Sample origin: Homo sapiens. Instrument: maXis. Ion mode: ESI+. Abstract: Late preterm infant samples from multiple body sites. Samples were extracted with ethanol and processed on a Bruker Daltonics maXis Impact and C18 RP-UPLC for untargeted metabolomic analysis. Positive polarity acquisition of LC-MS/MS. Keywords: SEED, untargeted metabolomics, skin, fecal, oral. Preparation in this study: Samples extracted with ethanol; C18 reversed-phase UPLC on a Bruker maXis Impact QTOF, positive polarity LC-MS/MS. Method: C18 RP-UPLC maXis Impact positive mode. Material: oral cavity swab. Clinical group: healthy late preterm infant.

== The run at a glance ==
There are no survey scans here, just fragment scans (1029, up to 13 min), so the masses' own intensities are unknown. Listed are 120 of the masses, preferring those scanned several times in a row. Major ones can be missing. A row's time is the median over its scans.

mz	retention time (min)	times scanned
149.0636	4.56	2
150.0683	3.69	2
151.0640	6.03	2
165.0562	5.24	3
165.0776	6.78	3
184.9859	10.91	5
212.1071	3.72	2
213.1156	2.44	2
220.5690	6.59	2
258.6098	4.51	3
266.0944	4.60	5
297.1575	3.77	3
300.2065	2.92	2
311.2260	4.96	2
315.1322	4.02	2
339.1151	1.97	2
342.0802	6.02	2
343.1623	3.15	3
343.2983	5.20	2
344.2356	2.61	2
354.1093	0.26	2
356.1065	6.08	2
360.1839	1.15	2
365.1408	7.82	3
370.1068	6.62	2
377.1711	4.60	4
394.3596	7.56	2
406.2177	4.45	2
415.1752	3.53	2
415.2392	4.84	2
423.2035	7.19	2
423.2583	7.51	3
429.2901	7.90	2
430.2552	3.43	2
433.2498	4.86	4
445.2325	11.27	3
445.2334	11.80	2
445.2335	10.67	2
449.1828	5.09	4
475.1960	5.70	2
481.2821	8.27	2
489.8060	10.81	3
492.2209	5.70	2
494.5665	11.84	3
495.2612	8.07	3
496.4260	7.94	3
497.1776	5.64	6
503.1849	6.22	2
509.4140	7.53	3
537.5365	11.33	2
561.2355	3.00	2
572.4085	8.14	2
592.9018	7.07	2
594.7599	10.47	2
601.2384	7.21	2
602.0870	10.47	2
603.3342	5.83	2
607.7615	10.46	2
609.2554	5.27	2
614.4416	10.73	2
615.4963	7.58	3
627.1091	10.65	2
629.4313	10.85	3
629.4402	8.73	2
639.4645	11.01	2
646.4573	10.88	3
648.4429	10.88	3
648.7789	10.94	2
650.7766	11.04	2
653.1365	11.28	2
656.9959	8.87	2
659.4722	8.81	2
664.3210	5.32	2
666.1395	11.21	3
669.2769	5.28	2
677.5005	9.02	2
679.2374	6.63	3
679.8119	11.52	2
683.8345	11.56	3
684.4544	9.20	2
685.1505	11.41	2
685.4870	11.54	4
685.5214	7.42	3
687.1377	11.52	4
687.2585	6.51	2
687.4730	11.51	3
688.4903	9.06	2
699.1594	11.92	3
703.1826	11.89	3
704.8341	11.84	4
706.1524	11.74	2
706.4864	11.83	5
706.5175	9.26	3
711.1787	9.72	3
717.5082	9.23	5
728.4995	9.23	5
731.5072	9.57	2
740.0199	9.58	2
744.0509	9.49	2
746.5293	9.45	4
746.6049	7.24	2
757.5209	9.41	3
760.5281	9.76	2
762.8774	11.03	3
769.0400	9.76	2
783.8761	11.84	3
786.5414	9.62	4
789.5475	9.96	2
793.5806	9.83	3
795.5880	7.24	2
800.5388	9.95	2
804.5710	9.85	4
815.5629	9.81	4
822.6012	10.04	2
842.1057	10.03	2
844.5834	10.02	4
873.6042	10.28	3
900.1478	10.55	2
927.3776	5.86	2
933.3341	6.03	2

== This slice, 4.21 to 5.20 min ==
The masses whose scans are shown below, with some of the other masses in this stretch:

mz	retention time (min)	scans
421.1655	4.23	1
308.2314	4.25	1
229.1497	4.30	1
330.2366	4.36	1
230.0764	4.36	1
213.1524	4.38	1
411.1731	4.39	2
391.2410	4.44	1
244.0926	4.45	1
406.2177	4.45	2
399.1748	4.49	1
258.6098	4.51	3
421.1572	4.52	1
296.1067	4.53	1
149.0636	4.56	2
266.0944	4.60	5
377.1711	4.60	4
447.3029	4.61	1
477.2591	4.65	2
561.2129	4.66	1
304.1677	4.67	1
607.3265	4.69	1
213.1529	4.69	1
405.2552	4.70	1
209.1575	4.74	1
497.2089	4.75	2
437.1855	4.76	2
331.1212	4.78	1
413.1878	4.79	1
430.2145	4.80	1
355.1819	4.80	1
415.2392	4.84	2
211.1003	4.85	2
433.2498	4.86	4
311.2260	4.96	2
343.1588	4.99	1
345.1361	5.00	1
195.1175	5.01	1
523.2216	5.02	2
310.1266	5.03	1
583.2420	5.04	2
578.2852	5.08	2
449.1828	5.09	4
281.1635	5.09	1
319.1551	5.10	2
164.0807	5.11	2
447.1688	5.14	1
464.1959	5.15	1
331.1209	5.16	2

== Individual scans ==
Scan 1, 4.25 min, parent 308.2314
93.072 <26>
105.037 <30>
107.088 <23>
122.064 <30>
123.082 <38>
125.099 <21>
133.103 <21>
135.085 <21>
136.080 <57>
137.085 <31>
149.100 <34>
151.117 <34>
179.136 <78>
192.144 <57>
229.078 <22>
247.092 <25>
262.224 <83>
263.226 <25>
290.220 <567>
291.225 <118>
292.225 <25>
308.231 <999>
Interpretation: Losses from the precursor: H2O to 290.220, CH2O2 to 262.224. Candidate ion formulas, none certain: C17H30N3O2+, score 0.36. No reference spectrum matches.

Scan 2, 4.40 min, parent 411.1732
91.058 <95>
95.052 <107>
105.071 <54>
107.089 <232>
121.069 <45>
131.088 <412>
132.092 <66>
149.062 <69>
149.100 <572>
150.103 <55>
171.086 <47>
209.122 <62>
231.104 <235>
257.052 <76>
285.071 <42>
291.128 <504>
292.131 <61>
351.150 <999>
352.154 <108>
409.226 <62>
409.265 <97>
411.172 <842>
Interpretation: Losses from the precursor: C2H4O2 to 351.150. Candidate ion formulas, none certain: C23H27N2O3S+, score 0.16. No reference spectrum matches.

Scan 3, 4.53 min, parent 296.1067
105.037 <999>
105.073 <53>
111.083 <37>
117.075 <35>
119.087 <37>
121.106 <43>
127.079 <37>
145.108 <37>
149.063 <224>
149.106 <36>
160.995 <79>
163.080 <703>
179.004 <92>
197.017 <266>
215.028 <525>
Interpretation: Candidate ion formulas, none certain: C13H18N3O3S+, score 0.65. If right, neutral C13H17N3O3S, [M+H]+. Under C13H18N3O3S+: peaks explained: 215.028 C11H7N2OS+, 163.080 C7H15O2S+, 149.063 C6H13O2S+, 105.073 C5H13S+, 105.037 C4H9OS+. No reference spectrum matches.

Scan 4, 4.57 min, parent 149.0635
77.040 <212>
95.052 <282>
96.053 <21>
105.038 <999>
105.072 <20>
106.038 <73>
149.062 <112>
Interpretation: Candidate ion formulas, none certain: C6H13O2S+, score 0.50. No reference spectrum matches.

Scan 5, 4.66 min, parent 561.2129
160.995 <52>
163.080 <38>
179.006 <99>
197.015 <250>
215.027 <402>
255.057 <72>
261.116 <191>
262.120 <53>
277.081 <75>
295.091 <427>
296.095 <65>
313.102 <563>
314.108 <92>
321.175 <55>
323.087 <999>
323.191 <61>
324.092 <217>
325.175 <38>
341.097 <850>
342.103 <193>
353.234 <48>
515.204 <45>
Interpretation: Candidate ion formulas, none certain: C27H33N2O11+, score 0.10; C24H37N2O11S+, score 0.09. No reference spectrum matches.

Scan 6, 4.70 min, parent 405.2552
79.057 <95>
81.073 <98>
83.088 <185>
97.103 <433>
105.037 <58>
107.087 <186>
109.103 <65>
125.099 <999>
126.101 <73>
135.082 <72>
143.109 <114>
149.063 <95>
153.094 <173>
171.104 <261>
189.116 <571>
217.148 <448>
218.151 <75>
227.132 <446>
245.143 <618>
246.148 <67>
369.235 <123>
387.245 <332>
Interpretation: Losses from the precursor: H2O to 387.245, 2 H2O to 369.235. By mass alone: 109.103 C8H13+, 107.087 C8H11+. No confident formula. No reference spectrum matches.

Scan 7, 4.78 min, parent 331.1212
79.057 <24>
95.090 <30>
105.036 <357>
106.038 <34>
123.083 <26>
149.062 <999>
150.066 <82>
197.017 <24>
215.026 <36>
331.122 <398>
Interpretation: Ion formula probably C18H19O6+. This scan alone may not settle the call. Much of the strong signal is not assigned to this ion.

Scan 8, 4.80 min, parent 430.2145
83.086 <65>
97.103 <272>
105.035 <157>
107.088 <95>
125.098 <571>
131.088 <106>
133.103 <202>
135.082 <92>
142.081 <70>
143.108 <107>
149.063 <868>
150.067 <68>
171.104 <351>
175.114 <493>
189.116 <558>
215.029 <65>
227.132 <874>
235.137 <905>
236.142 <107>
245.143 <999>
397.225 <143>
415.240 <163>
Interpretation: Losses from the precursor: C8H13NO5 to 227.132. By mass alone: 97.103 C7H13+, 83.086 C6H11+. No confident formula. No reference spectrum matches.

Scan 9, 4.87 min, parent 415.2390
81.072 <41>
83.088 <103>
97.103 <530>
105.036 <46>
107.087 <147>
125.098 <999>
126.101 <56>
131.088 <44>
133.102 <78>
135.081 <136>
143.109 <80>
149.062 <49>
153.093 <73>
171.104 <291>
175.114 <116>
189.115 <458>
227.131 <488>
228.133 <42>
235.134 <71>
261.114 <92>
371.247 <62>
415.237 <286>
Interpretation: By mass alone: 107.087 C8H11+, 97.103 C7H13+. No confident formula. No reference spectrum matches.

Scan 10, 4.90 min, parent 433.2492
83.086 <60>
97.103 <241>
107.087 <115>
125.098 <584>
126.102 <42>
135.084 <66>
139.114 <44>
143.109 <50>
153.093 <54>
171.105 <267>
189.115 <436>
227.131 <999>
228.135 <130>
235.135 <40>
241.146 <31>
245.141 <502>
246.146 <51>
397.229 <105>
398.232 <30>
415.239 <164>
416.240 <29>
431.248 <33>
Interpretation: Ion formula probably C21H37O9+. This scan alone may not settle the call.

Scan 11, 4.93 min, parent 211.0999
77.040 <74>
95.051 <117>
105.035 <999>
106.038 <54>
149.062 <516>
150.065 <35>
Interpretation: Candidate ion formulas, none certain: C8H19O4S+, score 0.71. If right, neutral C8H18O4S, [M+H]+. Under C8H19O4S+: assigned ions: 149.062 C6H13O2S+, 95.051 C6H7O+, 77.040 C6H5+. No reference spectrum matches.

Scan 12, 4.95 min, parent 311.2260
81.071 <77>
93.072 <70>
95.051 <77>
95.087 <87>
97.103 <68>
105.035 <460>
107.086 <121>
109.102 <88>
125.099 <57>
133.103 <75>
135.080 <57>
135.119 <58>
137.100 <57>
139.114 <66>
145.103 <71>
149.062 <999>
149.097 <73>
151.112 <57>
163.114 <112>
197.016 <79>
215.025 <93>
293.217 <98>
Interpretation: Ion formula probably C18H31O4+. Much of the strong signal is not assigned to this ion.

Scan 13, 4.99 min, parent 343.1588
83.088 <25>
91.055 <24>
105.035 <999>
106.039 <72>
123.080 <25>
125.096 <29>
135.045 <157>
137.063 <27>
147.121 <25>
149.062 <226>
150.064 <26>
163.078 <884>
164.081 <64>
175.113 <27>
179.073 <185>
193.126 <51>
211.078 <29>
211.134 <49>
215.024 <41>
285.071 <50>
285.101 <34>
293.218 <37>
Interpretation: Composition C20H23O5+; not identified further. This scan alone may not settle the call. Much of the strong signal is not assigned to this ion.

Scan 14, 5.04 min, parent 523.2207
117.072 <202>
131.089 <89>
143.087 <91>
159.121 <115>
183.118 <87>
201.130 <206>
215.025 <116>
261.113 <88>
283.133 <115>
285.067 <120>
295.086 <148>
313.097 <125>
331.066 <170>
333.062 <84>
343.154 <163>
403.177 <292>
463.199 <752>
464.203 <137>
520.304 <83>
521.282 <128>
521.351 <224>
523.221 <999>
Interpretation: Ion formula probably C24H36NaO11+. This scan alone may not settle the call. Estimated probability 0.78.
Peak assignments:
  117.072 C9H9+
  143.087 C11H11+
  183.118 C14H15+
  201.130 C14H17O+
  333.062 C14H14NaO8+ loss of C10H22O3
  343.154 C18H24NaO5+ loss of C6H12O6
  523.221 C24H36NaO11+ precursor

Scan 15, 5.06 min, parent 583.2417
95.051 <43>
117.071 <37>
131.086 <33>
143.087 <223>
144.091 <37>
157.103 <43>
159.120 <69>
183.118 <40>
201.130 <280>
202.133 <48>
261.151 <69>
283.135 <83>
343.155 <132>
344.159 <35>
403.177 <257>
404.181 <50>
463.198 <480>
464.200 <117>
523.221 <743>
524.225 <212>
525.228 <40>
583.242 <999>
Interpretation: Ion formula probably C28H39O13+. This scan alone may not settle the call. Estimated probability 0.76.
Peak assignments:
  95.051 C6H7O+
  117.071 C9H9+
  131.086 C10H11+
  143.087 C11H11+
  157.103 C12H13+
  183.118 C14H15+
  201.130 C14H17O+
  261.151 C16H21O3+
  283.135 C18H19O3+
  343.155 C20H23O5+
  403.177 C22H27O7+ loss of C6H12O6
  463.198 C24H31O9+ loss of C4H8O4
  523.221 C26H35O11+ loss of C2H4O2
  583.242 C28H39O13+ precursor

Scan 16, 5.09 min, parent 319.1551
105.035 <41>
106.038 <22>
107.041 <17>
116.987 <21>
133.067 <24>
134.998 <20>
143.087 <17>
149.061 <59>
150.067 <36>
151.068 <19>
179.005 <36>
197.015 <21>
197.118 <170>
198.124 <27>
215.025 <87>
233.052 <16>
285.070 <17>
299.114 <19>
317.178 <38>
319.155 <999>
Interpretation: Ion C16H24NaO5+, likely [M+Na]+ of C16H24O5; structure open. Estimated probability 0.88. Likely class: Benzene and substituted derivatives. This scan alone may not settle the call.
Peak assignments:
  105.035 C7H5O+
  133.067 C9H9O+ loss of C7H15NaO4
  143.087 C11H11+
  149.061 C9H9O2+ loss of C7H15NaO3
  197.118 C11H17O3+ loss of C5H7NaO2
  319.155 C16H24NaO5+ precursor
Possible structures for C16H24O5 [M+Na]+ (probability):
  2-[2-(2-propoxyethoxy)ethoxy]ethyl benzoate, CCCOCCOCCOCCOC(=O)c1ccccc1 (in silico): 11%
  2-[2-(2-propan-2-yloxyethoxy)ethoxy]ethyl benzoate, CC(C)OCCOCCOCCOC(=O)c1ccccc1: 10%
  other: 79%

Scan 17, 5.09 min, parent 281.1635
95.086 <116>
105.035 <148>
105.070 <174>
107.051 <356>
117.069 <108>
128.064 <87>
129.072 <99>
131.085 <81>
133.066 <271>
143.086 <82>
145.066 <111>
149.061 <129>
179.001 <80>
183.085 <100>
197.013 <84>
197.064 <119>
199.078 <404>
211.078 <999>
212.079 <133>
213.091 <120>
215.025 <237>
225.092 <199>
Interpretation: Ion formula probably C18H21N2O+. This scan alone may not settle the call. Much of the strong signal is not assigned to this ion.

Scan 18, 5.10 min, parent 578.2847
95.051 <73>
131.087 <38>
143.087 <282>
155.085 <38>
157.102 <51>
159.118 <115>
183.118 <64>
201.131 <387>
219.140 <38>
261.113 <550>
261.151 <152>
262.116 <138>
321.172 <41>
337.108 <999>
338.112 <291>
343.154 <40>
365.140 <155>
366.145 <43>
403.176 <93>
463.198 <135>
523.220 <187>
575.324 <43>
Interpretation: Composition C26H44NO13+; not identified further. This scan alone may not settle the call. Much of the strong signal is not assigned to this ion.

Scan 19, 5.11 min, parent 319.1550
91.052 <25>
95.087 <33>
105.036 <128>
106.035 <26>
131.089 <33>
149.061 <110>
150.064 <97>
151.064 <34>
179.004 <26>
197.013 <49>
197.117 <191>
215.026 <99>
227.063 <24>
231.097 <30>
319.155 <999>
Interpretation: Ion C16H24NaO5+, likely [M+Na]+ of C16H24O5; structure open. Estimated probability 0.95. Likely class: Benzene and substituted derivatives.
Peak assignments:
  95.087 C7H11+
  149.061 C9H9O2+ loss of C7H15NaO3
  231.097 C12H16NaO3+ loss of C4H8O2
  319.155 C16H24NaO5+ precursor
Possible structures for C16H24O5 [M+Na]+ (probability):
  2-[2-(2-propoxyethoxy)ethoxy]ethyl benzoate, CCCOCCOCCOCCOC(=O)c1ccccc1 (in silico): 13%
  2-[2-(2-hydroxypropoxy)propoxy]propyl benzoate, CC(O)COC(C)COC(C)COC(=O)c1ccccc1: 8%
  CC(CO)OCC(C)OCC(C)OC(=O)c1ccccc1: 6%
  2-[2-(2-propan-2-yloxyethoxy)ethoxy]ethyl benzoate, CC(C)OCCOCCOCCOC(=O)c1ccccc1: 5%
  other: 68%

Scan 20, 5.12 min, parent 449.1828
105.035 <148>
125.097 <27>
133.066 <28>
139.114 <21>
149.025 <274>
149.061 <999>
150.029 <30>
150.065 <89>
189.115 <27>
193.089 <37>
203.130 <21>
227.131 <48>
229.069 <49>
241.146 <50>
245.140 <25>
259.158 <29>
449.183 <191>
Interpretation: Ion formula probably C21H30NaO9+. This scan alone may not settle the call. Estimated probability 0.83.
Peak assignments:
  105.035 C7H5O+
  149.025 C8H5O3+
  149.061 C9H9O2+
  241.146 C13H21O4+
  449.183 C21H30NaO9+ precursor

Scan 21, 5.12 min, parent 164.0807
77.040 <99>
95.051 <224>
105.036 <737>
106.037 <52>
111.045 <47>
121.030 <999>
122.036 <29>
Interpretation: Ion formula probably C8H10N3O+. Much of the strong signal is not assigned to this ion.

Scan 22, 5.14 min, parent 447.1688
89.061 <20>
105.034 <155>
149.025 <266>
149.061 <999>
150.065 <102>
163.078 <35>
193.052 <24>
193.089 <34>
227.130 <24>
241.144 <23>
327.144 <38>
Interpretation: Ion formula probably C23H27O9+. Another ion of the same compound would help confirm this. Estimated probability 0.88.
Peak assignments:
  105.034 C7H5O+
  149.025 C8H5O3+
  149.061 C9H9O2+

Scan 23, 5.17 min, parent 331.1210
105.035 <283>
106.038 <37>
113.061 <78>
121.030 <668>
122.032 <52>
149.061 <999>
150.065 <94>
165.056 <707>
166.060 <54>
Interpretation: Ion C18H19O6+, likely [M+H]+ of C18H18O6; structure open. Estimated probability 0.90. Likely class: Benzene and substituted derivatives. This scan alone may not settle the call.
Peak assignments:
  105.035 C7H5O+
  113.061 C6H9O2+
  121.030 C7H5O2+
  149.061 C9H9O2+ loss of C9H10O4
  165.056 C9H9O3+ loss of C9H10O3
Possible structures for C18H18O6 [M+H]+ (probability):
  O=C(OCCOCCOC(=O)c1ccc(O)cc1)c1ccccc1 (in silico): 14%
  O=C(OCCOCCOC(=O)c1ccccc1O)c1ccccc1 (in silico): 5%
  other: 81%

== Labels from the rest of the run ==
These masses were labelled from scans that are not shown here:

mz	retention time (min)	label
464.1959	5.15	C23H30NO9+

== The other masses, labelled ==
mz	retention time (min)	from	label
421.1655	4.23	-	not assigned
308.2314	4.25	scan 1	not assigned
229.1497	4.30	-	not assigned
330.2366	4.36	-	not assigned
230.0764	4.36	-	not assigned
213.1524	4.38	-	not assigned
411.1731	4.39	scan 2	not assigned
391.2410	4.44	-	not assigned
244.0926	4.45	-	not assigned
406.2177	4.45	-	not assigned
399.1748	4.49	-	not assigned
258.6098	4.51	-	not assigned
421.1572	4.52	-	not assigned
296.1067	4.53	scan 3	not assigned
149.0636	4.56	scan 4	not assigned
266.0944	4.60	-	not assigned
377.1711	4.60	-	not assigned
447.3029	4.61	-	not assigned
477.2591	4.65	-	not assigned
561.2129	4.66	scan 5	not assigned
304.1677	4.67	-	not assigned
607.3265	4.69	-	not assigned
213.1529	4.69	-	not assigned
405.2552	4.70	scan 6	not assigned
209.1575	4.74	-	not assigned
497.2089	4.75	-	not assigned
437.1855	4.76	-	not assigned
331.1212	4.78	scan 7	tentatively C18H19O6+ (the spectrum may be mixed)
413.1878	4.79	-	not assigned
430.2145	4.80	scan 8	not assigned
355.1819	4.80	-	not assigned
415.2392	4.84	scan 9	not assigned
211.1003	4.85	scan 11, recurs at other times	not assigned (perhaps background, or a peak's tail)
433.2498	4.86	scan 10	tentatively C21H37O9+
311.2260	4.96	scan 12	tentatively C18H31O4+ (the spectrum may be mixed)
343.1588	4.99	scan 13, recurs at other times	probably C20H23O5+ (the spectrum may be mixed) (perhaps background, or a peak's tail)
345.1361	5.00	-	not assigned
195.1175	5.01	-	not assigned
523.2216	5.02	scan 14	tentatively C24H36NaO11+
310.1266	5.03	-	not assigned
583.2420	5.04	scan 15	tentatively C28H39O13+
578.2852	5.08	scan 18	probably C26H44NO13+ (the spectrum may be mixed)
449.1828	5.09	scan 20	tentatively C21H30NaO9+
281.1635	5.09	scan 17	tentatively C18H21N2O+ (the spectrum may be mixed)
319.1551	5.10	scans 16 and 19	probably C16H24O5 [M+Na]+
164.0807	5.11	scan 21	tentatively C8H10N3O+ (the spectrum may be mixed)
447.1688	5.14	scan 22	tentatively C23H27O9+
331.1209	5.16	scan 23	probably C18H18O6 [M+H]+